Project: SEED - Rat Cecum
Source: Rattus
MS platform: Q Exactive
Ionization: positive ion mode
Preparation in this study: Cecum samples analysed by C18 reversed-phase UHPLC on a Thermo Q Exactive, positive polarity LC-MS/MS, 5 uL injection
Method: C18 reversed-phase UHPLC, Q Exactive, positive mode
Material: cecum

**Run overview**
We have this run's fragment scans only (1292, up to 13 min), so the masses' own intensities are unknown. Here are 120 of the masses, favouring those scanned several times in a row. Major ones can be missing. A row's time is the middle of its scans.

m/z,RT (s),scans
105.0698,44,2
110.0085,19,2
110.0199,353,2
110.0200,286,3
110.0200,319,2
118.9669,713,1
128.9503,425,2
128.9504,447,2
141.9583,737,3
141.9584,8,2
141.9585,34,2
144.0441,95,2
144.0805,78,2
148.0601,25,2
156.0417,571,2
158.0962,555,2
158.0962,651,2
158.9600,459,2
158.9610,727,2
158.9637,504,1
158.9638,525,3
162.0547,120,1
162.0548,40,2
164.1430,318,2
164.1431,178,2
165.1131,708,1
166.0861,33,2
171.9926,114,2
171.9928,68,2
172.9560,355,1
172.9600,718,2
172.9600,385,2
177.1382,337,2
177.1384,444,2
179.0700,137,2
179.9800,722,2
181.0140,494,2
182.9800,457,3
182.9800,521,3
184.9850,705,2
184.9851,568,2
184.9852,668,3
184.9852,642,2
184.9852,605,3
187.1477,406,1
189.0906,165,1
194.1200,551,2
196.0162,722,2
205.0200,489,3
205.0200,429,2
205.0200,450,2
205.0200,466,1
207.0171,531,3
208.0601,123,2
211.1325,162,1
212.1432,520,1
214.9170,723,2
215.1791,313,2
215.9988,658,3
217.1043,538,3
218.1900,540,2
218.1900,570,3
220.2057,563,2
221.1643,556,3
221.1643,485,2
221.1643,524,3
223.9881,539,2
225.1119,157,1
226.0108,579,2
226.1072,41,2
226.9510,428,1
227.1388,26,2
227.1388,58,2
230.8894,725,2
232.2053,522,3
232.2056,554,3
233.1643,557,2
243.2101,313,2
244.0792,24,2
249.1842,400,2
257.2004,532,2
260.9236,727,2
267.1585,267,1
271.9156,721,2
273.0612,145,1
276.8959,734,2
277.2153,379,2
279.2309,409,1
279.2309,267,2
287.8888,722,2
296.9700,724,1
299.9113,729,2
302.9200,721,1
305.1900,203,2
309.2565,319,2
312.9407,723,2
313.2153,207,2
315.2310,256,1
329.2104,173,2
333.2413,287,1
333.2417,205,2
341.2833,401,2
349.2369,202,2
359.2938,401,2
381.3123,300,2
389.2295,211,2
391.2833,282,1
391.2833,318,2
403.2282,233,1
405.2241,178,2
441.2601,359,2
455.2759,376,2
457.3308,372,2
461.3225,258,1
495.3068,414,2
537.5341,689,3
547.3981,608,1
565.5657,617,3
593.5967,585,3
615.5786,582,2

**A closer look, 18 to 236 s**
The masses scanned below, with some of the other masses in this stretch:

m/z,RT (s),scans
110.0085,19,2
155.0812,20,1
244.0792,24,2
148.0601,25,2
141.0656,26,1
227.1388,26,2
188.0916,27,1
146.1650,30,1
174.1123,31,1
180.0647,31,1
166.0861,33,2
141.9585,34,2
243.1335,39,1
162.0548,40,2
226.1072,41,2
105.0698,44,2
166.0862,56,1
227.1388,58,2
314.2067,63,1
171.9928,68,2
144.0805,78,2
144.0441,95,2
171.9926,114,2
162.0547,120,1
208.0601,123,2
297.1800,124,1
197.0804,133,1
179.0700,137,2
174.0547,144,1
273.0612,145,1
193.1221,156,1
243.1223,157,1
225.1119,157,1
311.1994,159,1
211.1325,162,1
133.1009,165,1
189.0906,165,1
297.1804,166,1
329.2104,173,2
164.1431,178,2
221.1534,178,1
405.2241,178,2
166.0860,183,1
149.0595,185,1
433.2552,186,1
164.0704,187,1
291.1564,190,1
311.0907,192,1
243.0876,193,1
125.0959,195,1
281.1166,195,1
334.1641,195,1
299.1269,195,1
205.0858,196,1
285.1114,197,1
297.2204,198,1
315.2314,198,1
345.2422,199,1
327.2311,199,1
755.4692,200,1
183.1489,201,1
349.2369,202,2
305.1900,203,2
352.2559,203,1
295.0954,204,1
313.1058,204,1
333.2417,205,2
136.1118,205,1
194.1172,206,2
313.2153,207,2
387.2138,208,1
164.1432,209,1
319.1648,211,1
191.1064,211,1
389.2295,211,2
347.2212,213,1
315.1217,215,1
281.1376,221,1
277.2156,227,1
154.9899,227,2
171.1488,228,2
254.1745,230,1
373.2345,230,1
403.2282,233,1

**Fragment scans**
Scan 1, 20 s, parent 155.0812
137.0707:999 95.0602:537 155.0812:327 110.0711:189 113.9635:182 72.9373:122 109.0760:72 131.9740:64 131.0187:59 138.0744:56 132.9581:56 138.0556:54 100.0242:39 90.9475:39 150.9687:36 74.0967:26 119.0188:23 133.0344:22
Likely formula C7H10N2O2 ([M+H]+, ion C7H11N2O2+). Estimated probability 0.96.
Structure candidates for C7H10N2O2 [M+H]+, most likely first: 0.10 3-(1-methylimidazol-4-yl)propanoic acid, Cn1cnc(CCC(=O)O)c1; 0.90 something else
Peak assignments: 95.0602: C5H7N2+ (C2H4O2 lost); 109.0760: C6H9N2+ (CH2O2 lost); 137.0707: C7H9N2O+ (H2O lost); 138.0556: C7H8NO2+ (NH3 lost); 155.0812: precursor

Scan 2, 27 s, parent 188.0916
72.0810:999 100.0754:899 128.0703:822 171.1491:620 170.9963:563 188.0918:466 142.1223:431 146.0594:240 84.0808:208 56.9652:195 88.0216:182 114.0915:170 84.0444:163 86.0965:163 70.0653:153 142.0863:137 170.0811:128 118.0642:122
Ion formula C8H14NO4+; adduct and structure open. Estimated probability 0.99.
Peak assignments: 70.0653: C4H8N+ (C4H6O4 lost); 72.0810: C4H10N+ (C4H4O4 lost); 84.0444: C4H6NO+ (C4H8O3 lost); 84.0808: C5H10N+ (C3H4O4 lost); 86.0965: C5H12N+ (C3H2O4 lost); 100.0754: C5H10NO+ (C3H4O3 lost); 114.0915: C6H12NO+ (C2H2O3 lost); 128.0703: C6H10NO2+ (C2H4O2 lost); 142.0863: C7H12NO2+ (CH2O2 lost); 170.0811: C8H12NO3+ (H2O lost); 188.0918: precursor

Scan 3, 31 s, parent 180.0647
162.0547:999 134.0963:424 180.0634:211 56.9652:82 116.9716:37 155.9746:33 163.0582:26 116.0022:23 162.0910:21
Ion formula C9H10NO3+; adduct and structure open. Estimated probability 0.97.
Structure candidates for C9H9NO3 [M+H]+, most likely first: 0.10 O=C(O)c1cc2c(nc1O)CCC2; 0.03 7-(hydroxymethyl)-4-methyl-1H-furo[3,4-c]pyridin-3-one, Cc1ncc(CO)c2c1C(=O)OC2; 0.87 something else
Peak assignments: 162.0547: C9H8NO2+ (H2O lost); 180.0634: precursor

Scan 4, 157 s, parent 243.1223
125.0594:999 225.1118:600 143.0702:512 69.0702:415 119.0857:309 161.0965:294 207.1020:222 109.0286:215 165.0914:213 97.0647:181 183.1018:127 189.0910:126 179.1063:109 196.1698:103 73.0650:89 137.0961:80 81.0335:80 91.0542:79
Ion formula C12H19O5+; adduct and structure open. Estimated probability 1.00.
Peak assignments: 69.0702: C5H9+ (C7H10O5 lost); 73.0650: C4H9O+ (C8H10O4 lost); 81.0335: C5H5O+ (C7H14O4 lost); 91.0542: C7H7+ (C5H12O5 lost); 97.0647: C6H9O+ (C6H10O4 lost); 109.0286: C6H5O2+ (C6H14O3 lost); 119.0857: C9H11+ (C3H8O5 lost); 125.0594: C7H9O2+ (C5H10O3 lost); 137.0961: C9H13O+ (C3H6O4 lost); 143.0702: C7H11O3+ (C5H8O2 lost); 161.0965: C11H13O+; 165.0914: C10H13O2+ (C2H6O3 lost); 179.1063: C11H15O2+ (CH2O2 + H2O lost); 183.1018: C10H15O3+ (C2H4O2 lost); 189.0910: C12H13O2+ (3 H2O lost); 207.1020: C12H15O3+ (2 H2O lost); 225.1118: C12H17O4+ (H2O lost)

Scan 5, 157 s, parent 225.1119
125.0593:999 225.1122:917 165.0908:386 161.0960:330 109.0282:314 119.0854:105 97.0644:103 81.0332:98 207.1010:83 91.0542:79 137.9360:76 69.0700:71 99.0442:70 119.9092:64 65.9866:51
Ion formula C12H17O4+; adduct and structure open. Estimated probability 0.97.
Peak assignments: 69.0700: C5H9+ (C7H8O4 lost); 81.0332: C5H5O+ (C7H12O3 lost); 91.0542: C7H7+ (C5H10O4 lost); 97.0644: C6H9O+ (C6H8O3 lost); 99.0442: C5H7O2+ (C7H10O2 lost); 109.0282: C6H5O2+ (C6H12O2 lost); 119.0854: C9H11+ (C3H6O4 lost); 125.0593: C7H9O2+ (C5H8O2 lost); 161.0960: C11H13O+ (CH2O2 + H2O lost); 165.0908: C10H13O2+ (C2H4O2 lost); 207.1010: C12H15O3+ (H2O lost); 225.1122: precursor

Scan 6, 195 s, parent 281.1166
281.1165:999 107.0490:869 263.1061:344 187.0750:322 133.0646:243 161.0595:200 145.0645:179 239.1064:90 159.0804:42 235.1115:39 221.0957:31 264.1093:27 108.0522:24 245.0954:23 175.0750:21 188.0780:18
Ion formula C18H17O3+; adduct and structure open. Estimated probability 1.00.
Peak assignments: 107.0490: C7H7O+ (C11H10O2 lost); 133.0646: C9H9O+ (C9H8O2 lost); 145.0645: C10H9O+ (C8H8O2 lost); 159.0804: C11H11O+ (C7H6O2 lost); 161.0595: C10H9O2+ (C8H8O lost); 187.0750: C12H11O2+ (C6H6O lost); 235.1115: C17H15O+ (CH2O2 lost); 239.1064: C16H15O2+ (C2H2O lost); 263.1061: C18H15O2+ (H2O lost); 281.1165: precursor

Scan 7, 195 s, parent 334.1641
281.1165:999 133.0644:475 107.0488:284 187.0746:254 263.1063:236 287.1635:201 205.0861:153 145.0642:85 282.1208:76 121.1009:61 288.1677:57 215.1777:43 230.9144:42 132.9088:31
Likely formula C18H20O5 ([M+NH4]+, ion C18H24NO5+). Estimated probability 0.98.
Structure candidates for C18H20O5 [M+NH4]+, most likely first: 0.20 O=C(O)C(Cc1cccc(O)c1)C(CO)Cc1cccc(O)c1 (in silico); 0.80 something else
Peak assignments: 107.0488: C7H7O+; 121.1009: C9H13+; 133.0644: C9H9O+; 145.0642: C10H9O+ (C8H15NO4 lost); 187.0746: C12H11O2+ (C6H13NO3 lost); 205.0861: C12H13O3+ (C6H11NO2 lost); 263.1063: C18H15O2+; 281.1165: C18H17O3+ (2 H2O + NH3 lost)

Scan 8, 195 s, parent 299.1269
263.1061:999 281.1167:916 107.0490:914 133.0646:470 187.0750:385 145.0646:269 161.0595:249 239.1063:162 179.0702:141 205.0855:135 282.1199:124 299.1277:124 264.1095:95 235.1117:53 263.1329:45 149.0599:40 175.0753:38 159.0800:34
Enterolactone, C18H18O4, [M+H]+, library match (level 2). SMILES O=C1OCC(Cc2cccc(O)c2)C1Cc1cccc(O)c1. Belongs to Furanoid lignans.
Peak assignments: 107.0490: C7H7O+ (*Cc1cccc(O)c1); 133.0646: C9H9O+ (C9H10O3 lost); 145.0646: C10H9O+ (C8H10O3 lost); 149.0599: C9H9O2+ (C9H10O2 lost); 159.0800: C11H11O+ (C7H8O3 lost); 161.0595: C10H9O2+ (C8H10O2 lost); 179.0702: C10H11O3+ (C8H8O lost); 187.0750: C12H11O2+ (C6H8O2 lost); 205.0855: C12H13O3+ (C6H6O lost); 235.1117: C17H15O+ (CH2O2 + H2O lost); 239.1063: C16H15O2+ (C2H4O2 lost); 263.1061: C18H15O2+ (2 H2O lost); 281.1167: C18H17O3+ (H2O lost); 299.1277: precursor

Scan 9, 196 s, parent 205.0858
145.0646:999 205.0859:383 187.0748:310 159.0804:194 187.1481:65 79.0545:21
Ion formula C12H13O3+; adduct and structure open. Estimated probability 1.00.
Peak assignments: 145.0646: C10H9O+ (C2H4O2 lost); 159.0804: C11H11O+ (CH2O2 lost); 187.0748: C12H11O2+ (H2O lost); 205.0859: precursor

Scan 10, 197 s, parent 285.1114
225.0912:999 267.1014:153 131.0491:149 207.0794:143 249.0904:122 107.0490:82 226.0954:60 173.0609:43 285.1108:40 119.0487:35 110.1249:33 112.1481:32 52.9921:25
Ion formula C17H17O4+; adduct and structure open. Estimated probability 1.00.
Peak assignments: 107.0490: C7H7O+ (C10H10O3 lost); 131.0491: C9H7O+ (C8H10O3 lost); 207.0794: C15H11O+ (C2H6O3 lost); 225.0912: C15H13O2+ (C2H4O2 lost); 249.0904: C17H13O2+ (2 H2O lost); 267.1014: C17H15O3+ (H2O lost); 285.1108: precursor

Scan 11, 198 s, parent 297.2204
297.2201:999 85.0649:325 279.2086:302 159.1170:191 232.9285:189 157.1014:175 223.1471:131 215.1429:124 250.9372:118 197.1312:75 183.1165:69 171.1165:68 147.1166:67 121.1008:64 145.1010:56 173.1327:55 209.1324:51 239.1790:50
Ion formula C21H29O+; adduct and structure open. Estimated probability 0.96. Likely class: Steroids and steroid derivatives.
Structure candidates, most likely first: 0.26 7-Dehydropregnenolone, CC(=O)C1CCC2C3=CC=C4CC(O)CCC4(C)C3CCC12C as [M+H-H2O]+; 0.18 CC(=O)C1CCC2C3=CC=C4C=CCCC4(C)C3CCC12C as [M+H]+; 0.56 something else
Peak assignments: 85.0649: C5H9O+; 121.1008: C9H13+ (C12H16O lost); 145.1010: C11H13+ (C10H16O lost); 147.1166: C11H15+ (C10H14O lost); 157.1014: C12H13+ (C9H16O lost); 159.1170: C12H15+ (C9H14O lost); 171.1165: C13H15+ (C8H14O lost); 173.1327: C13H17+ (C8H12O lost); 183.1165: C14H15+ (C7H14O lost); 197.1312: C15H17+ (C6H12O lost); 209.1324: C16H17+ (C5H12O lost); 215.1429: C15H19O+ (C6H10 lost); 223.1471: C17H19+ (C4H10O lost); 239.1790: C18H23+ (C3H6O lost); 297.2201: precursor

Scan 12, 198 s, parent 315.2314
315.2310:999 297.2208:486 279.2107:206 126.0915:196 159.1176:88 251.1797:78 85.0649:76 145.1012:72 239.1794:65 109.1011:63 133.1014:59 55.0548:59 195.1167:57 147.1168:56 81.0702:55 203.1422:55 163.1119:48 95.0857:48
Ion formula C21H31O2+; adduct and structure open. Estimated probability 1.00. Likely class: Steroids and steroid derivatives.
Peak assignments: 55.0548: C4H7+; 81.0702: C6H9+; 85.0649: C5H9O+; 95.0857: C7H11+; 109.1011: C8H13+; 133.1014: C10H13+ (C11H18O2 lost); 145.1012: C11H13+ (C10H18O2 lost); 147.1168: C11H15+ (C10H16O2 lost); 163.1119: C11H15O+ (C10H16O lost); 203.1422: C14H19O+ (C7H12O lost); 239.1794: C18H23+ (C3H8O2 lost); 251.1797: C19H23+; 279.2107: C21H27+ (2 H2O lost); 297.2208: C21H29O+ (H2O lost); 315.2310: precursor

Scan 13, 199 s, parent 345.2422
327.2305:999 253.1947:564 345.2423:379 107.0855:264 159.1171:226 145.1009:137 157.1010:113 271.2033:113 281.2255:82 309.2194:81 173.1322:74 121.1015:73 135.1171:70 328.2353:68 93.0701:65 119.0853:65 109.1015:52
Ion formula C22H33O3+; adduct and structure open. Estimated probability 1.00.
Peak assignments: 93.0701: C7H9+; 107.0855: C8H11+; 109.1015: C8H13+; 119.0853: C9H11+; 121.1015: C9H13+; 135.1171: C10H15+; 145.1009: C11H13+; 157.1010: C12H13+ (C10H20O3 lost); 159.1171: C12H15+ (C10H18O3 lost); 173.1322: C13H17+ (C9H16O3 lost); 253.1947: C19H25+ (C3H8O3 lost); 281.2255: C21H29+ (CH2O2 + H2O lost); 309.2194: C22H29O+ (2 H2O lost); 327.2305: C22H31O2+ (H2O lost); 345.2423: precursor

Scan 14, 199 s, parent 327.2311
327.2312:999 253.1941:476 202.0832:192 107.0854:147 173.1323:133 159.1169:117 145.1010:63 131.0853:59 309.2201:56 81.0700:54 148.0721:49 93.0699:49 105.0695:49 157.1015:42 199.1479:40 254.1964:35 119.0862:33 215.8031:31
Ion formula C22H31O2+; adduct and structure open. Estimated probability 1.00.
Peak assignments: 81.0700: C6H9+; 93.0699: C7H9+; 105.0695: C8H9+; 107.0854: C8H11+; 119.0862: C9H11+; 131.0853: C10H11+ (C12H20O2 lost); 145.1010: C11H13+ (C11H18O2 lost); 157.1015: C12H13+ (C10H18O2 lost); 159.1169: C12H15+ (C10H16O2 lost); 173.1323: C13H17+ (C9H14O2 lost); 199.1479: C15H19+ (C7H12O2 lost); 253.1941: C19H25+ (C3H6O2 lost); 309.2201: C22H29O+ (H2O lost); 327.2312: precursor

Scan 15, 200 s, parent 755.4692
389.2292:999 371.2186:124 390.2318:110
Ion formula C42H68NaO10+; adduct and structure open. Estimated probability 0.95.
Peak assignments: 371.2186: C21H32NaO4+; 389.2292: C21H34NaO5+

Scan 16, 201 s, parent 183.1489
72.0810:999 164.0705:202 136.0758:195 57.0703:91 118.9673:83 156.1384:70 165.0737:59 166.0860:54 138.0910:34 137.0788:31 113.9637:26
Ion formula C10H19N2O+; adduct and structure open. Estimated probability 0.98.
Peak assignments: 57.0703: C4H9+ (C6H10N2O lost); 72.0810: C4H10N+ (C6H9NO lost); 156.1384: C9H18NO+ (HCN lost)

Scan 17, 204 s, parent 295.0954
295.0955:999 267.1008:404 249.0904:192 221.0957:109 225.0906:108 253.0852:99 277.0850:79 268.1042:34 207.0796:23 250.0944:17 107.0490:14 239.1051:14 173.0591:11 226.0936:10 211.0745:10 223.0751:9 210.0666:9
Ion formula C18H15O4+; adduct and structure open. Estimated probability 1.00.
Peak assignments: 207.0796: C15H11O+ (C3H4O3 lost); 221.0957: C16H13O+ (C2H2O3 lost); 225.0906: C15H13O2+ (C3H2O2 lost); 249.0904: C17H13O2+ (CH2O2 lost); 253.0852: C16H13O3+ (C2H2O lost); 267.1008: C17H15O3+ (CO lost); 277.0850: C18H13O3+ (H2O lost); 295.0955: precursor

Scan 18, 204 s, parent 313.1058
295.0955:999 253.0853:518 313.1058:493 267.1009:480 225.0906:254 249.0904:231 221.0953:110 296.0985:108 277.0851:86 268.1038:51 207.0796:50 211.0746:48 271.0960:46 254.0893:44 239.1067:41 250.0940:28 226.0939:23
Likely formula C18H16O5 ([M+H]+, ion C18H17O5+). Estimated probability 0.90.
Peak assignments: 207.0796: C15H11O+ (C3H6O4 lost); 211.0746: C14H11O2+ (C4H6O3 lost); 221.0953: C16H13O+ (C2H4O4 lost); 225.0906: C15H13O2+ (C3H4O3 lost); 239.1067: C16H15O2+ (C2H2O3 lost); 249.0904: C17H13O2+ (CH2O2 + H2O lost); 253.0853: C16H13O3+ (C2H4O2 lost); 267.1009: C17H15O3+ (CH2O2 lost); 271.0960: C16H15O4+ (C2H2O lost); 277.0851: C18H13O3+ (2 H2O lost); 295.0955: C18H15O4+ (H2O lost); 313.1058: precursor

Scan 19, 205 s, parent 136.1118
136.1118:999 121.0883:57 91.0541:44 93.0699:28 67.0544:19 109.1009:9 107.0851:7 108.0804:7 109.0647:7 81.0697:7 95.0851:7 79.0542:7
Ion formula C9H14N+; adduct and structure open. Estimated probability 1.00.
Peak assignments: 67.0544: C5H7+ (C4H7N lost); 79.0542: C6H7+ (C3H7N lost); 81.0697: C6H9+ (C3H5N lost); 91.0541: C7H7+ (C2H7N lost); 93.0699: C7H9+ (C2H5N lost); 95.0851: C7H11+ (C2H3N lost); 107.0851: C8H11+ (CH3N lost); 108.0804: C7H10N+ (C2H4 lost); 109.1009: C8H13+ (HCN lost); 121.0883: C8H11N+•; 136.1118: precursor

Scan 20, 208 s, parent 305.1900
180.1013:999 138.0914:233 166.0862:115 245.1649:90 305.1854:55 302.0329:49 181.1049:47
No confident match or formula.

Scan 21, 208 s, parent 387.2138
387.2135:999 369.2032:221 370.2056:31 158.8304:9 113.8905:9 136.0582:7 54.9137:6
Ion formula C21H32NaO5+; adduct and structure open. Estimated probability 0.90.
Structure candidates for C21H32O5 [M+Na]+, most likely first: 0.11 CCC=CCC(O)C=CC1C(O)CC2OC(=CCCCCC(=O)O)CC21; 0.04 brassicicene F, COCC1(O)CCC2C1=CC1C(=C(C(C)C)C(=O)C1(C)O)CC(O)C2C; 0.85 something else
Peak assignments: 369.2032: C21H30NaO4+ (H2O lost); 387.2135: precursor

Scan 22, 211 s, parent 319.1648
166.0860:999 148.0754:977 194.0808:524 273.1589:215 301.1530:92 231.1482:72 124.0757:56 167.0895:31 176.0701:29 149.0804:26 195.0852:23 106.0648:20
Likely formula C17H22N2O4 ([M+H]+, ion C17H23N2O4+). Estimated probability 0.95.
Peak assignments: 124.0757: C7H10NO+ (C10H13NO3 lost); 148.0754: C9H10NO+ (C8H13NO3 lost); 166.0860: C9H12NO2+ (C8H11NO2 lost); 194.0808: C10H12NO3+ (C7H11NO lost); 231.1482: C14H19N2O+ (C3H4O3 lost); 273.1589: C16H21N2O2+ (CH2O2 lost); 301.1530: C17H21N2O3+ (H2O lost)

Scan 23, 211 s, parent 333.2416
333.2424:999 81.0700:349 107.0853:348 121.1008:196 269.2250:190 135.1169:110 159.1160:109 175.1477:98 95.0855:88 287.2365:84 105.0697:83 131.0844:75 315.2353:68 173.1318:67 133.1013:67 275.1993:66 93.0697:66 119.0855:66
Likely formula C21H32O3 ([M+H]+, ion C21H33O3+). Estimated probability 0.73.
Peak assignments: 81.0700: C6H9+; 93.0697: C7H9+; 95.0855: C7H11+; 105.0697: C8H9+; 107.0853: C8H11+; 119.0855: C9H11+; 121.1008: C9H13+; 131.0844: C10H11+; 133.1013: C10H13+; 135.1169: C10H15+ (C11H18O3 lost); 159.1160: C12H15+ (C9H18O3 lost); 173.1318: C13H17+ (C8H16O3 lost); 175.1477: C13H19+ (C8H14O3 lost); 269.2250: C20H29+ (CH2O2 + H2O lost); 275.1993: C18H27O2+ (C3H6O lost); 287.2365: C20H31O+ (CH2O2 lost); 333.2424: precursor

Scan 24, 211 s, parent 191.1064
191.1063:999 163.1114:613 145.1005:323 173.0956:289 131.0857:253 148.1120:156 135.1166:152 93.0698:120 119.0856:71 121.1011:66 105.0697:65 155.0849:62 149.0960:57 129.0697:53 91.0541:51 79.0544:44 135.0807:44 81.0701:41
Ion formula C12H15O2+; adduct and structure open. Estimated probability 1.00.
Peak assignments: 79.0544: C6H7+ (C6H8O2 lost); 81.0701: C6H9+ (C6H6O2 lost); 91.0541: C7H7+ (C5H8O2 lost); 93.0698: C7H9+ (C5H6O2 lost); 105.0697: C8H9+ (C4H6O2 lost); 119.0856: C9H11+ (C3H4O2 lost); 121.1011: C9H13+ (C3H2O2 lost); 129.0697: C10H9+ (C2H6O2 lost); 131.0857: C10H11+ (C2H4O2 lost); 135.0807: C9H11O+ (C3H4O lost); 135.1166: C10H15+ (C2O2 lost); 145.1005: C11H13+ (CH2O2 lost); 149.0960: C10H13O+ (C2H2O lost); 155.0849: C12H11+ (2 H2O lost); 163.1114: C11H15O+ (CO lost); 173.0956: C12H13O+ (H2O lost); 191.1063: precursor

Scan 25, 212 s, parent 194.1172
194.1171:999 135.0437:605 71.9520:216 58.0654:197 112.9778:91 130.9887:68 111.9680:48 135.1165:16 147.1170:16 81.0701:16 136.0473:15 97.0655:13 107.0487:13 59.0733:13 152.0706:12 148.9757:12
Likely formula C11H16NO2 ([M]+, ion C11H16NO2+). Estimated probability 0.81.
Structure candidates for C11H16NO2 [M]+, most likely first: 0.48 (4-carboxyphenyl)methyl-trimethylazanium, C[N+](C)(C)Cc1ccc(C(=O)O)cc1; 0.03 (3-carboxyphenyl)methyl-trimethylazanium, C[N+](C)(C)Cc1cccc(C(=O)O)c1; 0.49 something else
Peak assignments: 58.0654: C3H8N+ (C8H8O2 lost); 135.0437: C8H7O2+ (C3H9N lost); 194.1171: precursor

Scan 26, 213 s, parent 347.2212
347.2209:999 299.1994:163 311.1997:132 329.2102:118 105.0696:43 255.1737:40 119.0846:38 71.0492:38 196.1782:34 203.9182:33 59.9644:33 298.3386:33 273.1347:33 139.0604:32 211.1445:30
Ion formula C21H31O4+; adduct and structure open. Estimated probability 0.99.
Peak assignments: 71.0492: C4H7O+; 105.0696: C8H9+; 119.0846: C9H11+; 255.1737: C18H23O+ (C3H8O3 lost); 299.1994: C20H27O2+ (CH4O2 lost); 311.1997: C21H27O2+ (2 H2O lost); 329.2102: C21H29O3+ (H2O lost); 347.2209: precursor

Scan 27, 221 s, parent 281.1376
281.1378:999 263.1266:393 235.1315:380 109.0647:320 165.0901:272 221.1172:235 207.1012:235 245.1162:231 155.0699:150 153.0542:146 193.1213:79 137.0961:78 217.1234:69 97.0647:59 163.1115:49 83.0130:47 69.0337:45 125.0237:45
Ion formula C15H21O5+; adduct and structure open. Estimated probability 0.99.
Peak assignments: 69.0337: C4H5O+; 83.0130: C4H3O2+ (C11H18O3 lost); 97.0647: C6H9O+ (C9H12O4 lost); 109.0647: C7H9O+ (C8H12O4 lost); 125.0237: C6H5O3+ (C9H16O2 lost); 137.0961: C9H13O+ (C6H8O4 lost); 153.0542: C8H9O3+ (C7H12O2 lost); 155.0699: C8H11O3+ (C7H10O2 lost); 163.1115: C11H15O+ (C4H6O4 lost); 165.0901: C10H13O2+ (C5H8O3 lost); 193.1213: C12H17O2+ (C3H4O3 lost); 207.1012: C12H15O3+ (C3H6O2 lost); 221.1172: C13H17O3+ (C2H4O2 lost); 235.1315: C14H19O3+ (CH2O2 lost); 245.1162: C15H17O3+ (2 H2O lost); 263.1266: C15H19O4+ (H2O lost); 281.1378: precursor

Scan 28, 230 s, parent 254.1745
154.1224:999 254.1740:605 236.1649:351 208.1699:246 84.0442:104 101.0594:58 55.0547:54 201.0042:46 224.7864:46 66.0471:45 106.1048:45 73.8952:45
Likely formula C14H23NO3 ([M+H]+, ion C14H24NO3+). Estimated probability 0.83.
Peak assignments: 55.0547: C4H7+ (C10H17NO3 lost); 84.0442: C4H6NO+ (C10H18O2 lost); 101.0594: C5H9O2+ (C9H15NO lost); 154.1224: C9H16NO+ (C5H8O2 lost); 208.1699: C13H22NO+ (CH2O2 lost); 236.1649: C14H22NO2+ (H2O lost); 254.1740: precursor

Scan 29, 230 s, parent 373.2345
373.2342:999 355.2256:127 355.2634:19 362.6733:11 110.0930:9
Ion formula C21H34NaO4+; adduct and structure open. A better scan would help confirm this.

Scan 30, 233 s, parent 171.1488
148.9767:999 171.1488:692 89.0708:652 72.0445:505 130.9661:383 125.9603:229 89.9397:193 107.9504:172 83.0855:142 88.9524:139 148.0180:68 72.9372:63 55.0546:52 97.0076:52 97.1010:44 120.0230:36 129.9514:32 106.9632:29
Best ion formula, uncertain: C9H19N2O+.

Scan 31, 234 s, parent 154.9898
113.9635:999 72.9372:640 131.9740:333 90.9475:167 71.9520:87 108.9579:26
Likely inorganic or metal-containing ion. Estimated probability 0.80.

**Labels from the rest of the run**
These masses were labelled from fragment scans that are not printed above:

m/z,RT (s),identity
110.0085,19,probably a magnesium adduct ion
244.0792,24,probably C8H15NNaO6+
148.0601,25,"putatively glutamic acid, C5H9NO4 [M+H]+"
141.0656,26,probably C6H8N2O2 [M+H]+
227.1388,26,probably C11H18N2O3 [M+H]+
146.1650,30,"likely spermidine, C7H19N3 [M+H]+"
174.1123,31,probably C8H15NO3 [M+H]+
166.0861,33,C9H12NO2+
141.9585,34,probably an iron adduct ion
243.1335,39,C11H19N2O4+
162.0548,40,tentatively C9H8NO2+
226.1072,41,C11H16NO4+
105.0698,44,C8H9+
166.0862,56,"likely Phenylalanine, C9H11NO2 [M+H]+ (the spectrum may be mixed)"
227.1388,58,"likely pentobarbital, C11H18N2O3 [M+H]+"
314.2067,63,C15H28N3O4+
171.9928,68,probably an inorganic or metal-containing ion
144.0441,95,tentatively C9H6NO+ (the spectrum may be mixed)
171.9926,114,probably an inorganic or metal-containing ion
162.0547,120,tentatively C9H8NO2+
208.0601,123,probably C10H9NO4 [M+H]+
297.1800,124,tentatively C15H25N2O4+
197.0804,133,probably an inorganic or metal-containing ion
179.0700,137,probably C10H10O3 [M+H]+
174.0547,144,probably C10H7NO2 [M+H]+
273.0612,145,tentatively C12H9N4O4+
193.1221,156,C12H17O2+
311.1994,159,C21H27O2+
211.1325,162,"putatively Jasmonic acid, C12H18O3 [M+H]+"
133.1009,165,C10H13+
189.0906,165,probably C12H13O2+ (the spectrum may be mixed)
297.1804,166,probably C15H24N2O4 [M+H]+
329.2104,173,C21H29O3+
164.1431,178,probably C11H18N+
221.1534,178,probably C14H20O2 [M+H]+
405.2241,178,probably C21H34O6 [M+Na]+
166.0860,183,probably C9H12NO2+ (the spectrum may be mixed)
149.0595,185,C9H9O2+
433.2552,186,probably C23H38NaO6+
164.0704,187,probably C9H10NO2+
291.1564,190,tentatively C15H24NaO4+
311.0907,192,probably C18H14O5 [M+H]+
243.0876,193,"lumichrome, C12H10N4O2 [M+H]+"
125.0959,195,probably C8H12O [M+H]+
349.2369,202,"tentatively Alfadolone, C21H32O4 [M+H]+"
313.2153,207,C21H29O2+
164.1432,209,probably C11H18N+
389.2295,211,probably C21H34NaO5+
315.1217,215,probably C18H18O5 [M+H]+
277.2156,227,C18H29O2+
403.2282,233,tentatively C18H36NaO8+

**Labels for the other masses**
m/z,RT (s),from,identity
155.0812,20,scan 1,probably C7H10N2O2 [M+H]+
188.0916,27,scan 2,C8H14NO4+
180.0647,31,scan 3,C9H10NO3+
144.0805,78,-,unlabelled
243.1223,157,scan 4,C12H19O5+
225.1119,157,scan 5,C12H17O4+
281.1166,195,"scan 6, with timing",probably [M+H-H2O]+ of the molecule that gives 299.1269 (putatively Enterolactone)
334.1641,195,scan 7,probably C18H20O5 [M+NH4]+
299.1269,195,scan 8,"putatively Enterolactone, C18H18O4 [M+H]+"
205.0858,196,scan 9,C12H13O3+
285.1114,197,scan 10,C17H17O4+
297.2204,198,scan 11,C21H29O+
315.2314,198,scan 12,C21H31O2+
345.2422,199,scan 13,C22H33O3+
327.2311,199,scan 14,C22H31O2+
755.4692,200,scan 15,C42H68NaO10+
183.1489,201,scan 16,C10H19N2O+
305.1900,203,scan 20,unlabelled
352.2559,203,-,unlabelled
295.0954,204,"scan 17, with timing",probably [M+H-H2O]+ of the molecule that gives 313.1058 (C18H16O5)
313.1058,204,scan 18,probably C18H16O5 [M+H]+
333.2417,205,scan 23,probably C21H32O3 [M+H]+
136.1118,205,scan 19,C9H14N+
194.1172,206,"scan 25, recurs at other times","probably C11H16NO2 [M]+ (perhaps background, or a peak's tail)"
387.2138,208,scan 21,C21H32NaO5+
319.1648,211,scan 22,probably C17H22N2O4 [M+H]+
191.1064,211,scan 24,C12H15O2+
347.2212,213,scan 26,C21H31O4+
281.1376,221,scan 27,C15H21O5+
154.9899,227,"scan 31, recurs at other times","probably an inorganic or metal-containing ion (perhaps background, or a peak's tail)"
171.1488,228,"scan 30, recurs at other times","tentatively C9H19N2O+ (perhaps background, or a peak's tail)"
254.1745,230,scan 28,probably C14H23NO3 [M+H]+
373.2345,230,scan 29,probably C21H34NaO4+

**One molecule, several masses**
- At 195 s, 2 masses probably come from one molecule, putatively Enterolactone (C18H18O4): 299.1269 [M+H]+ and 281.1166 [M+H-H2O]+.
- At 204 s, 2 masses probably come from one molecule, C18H16O5: 313.1058 [M+H]+ and 295.0954 [M+H-H2O]+.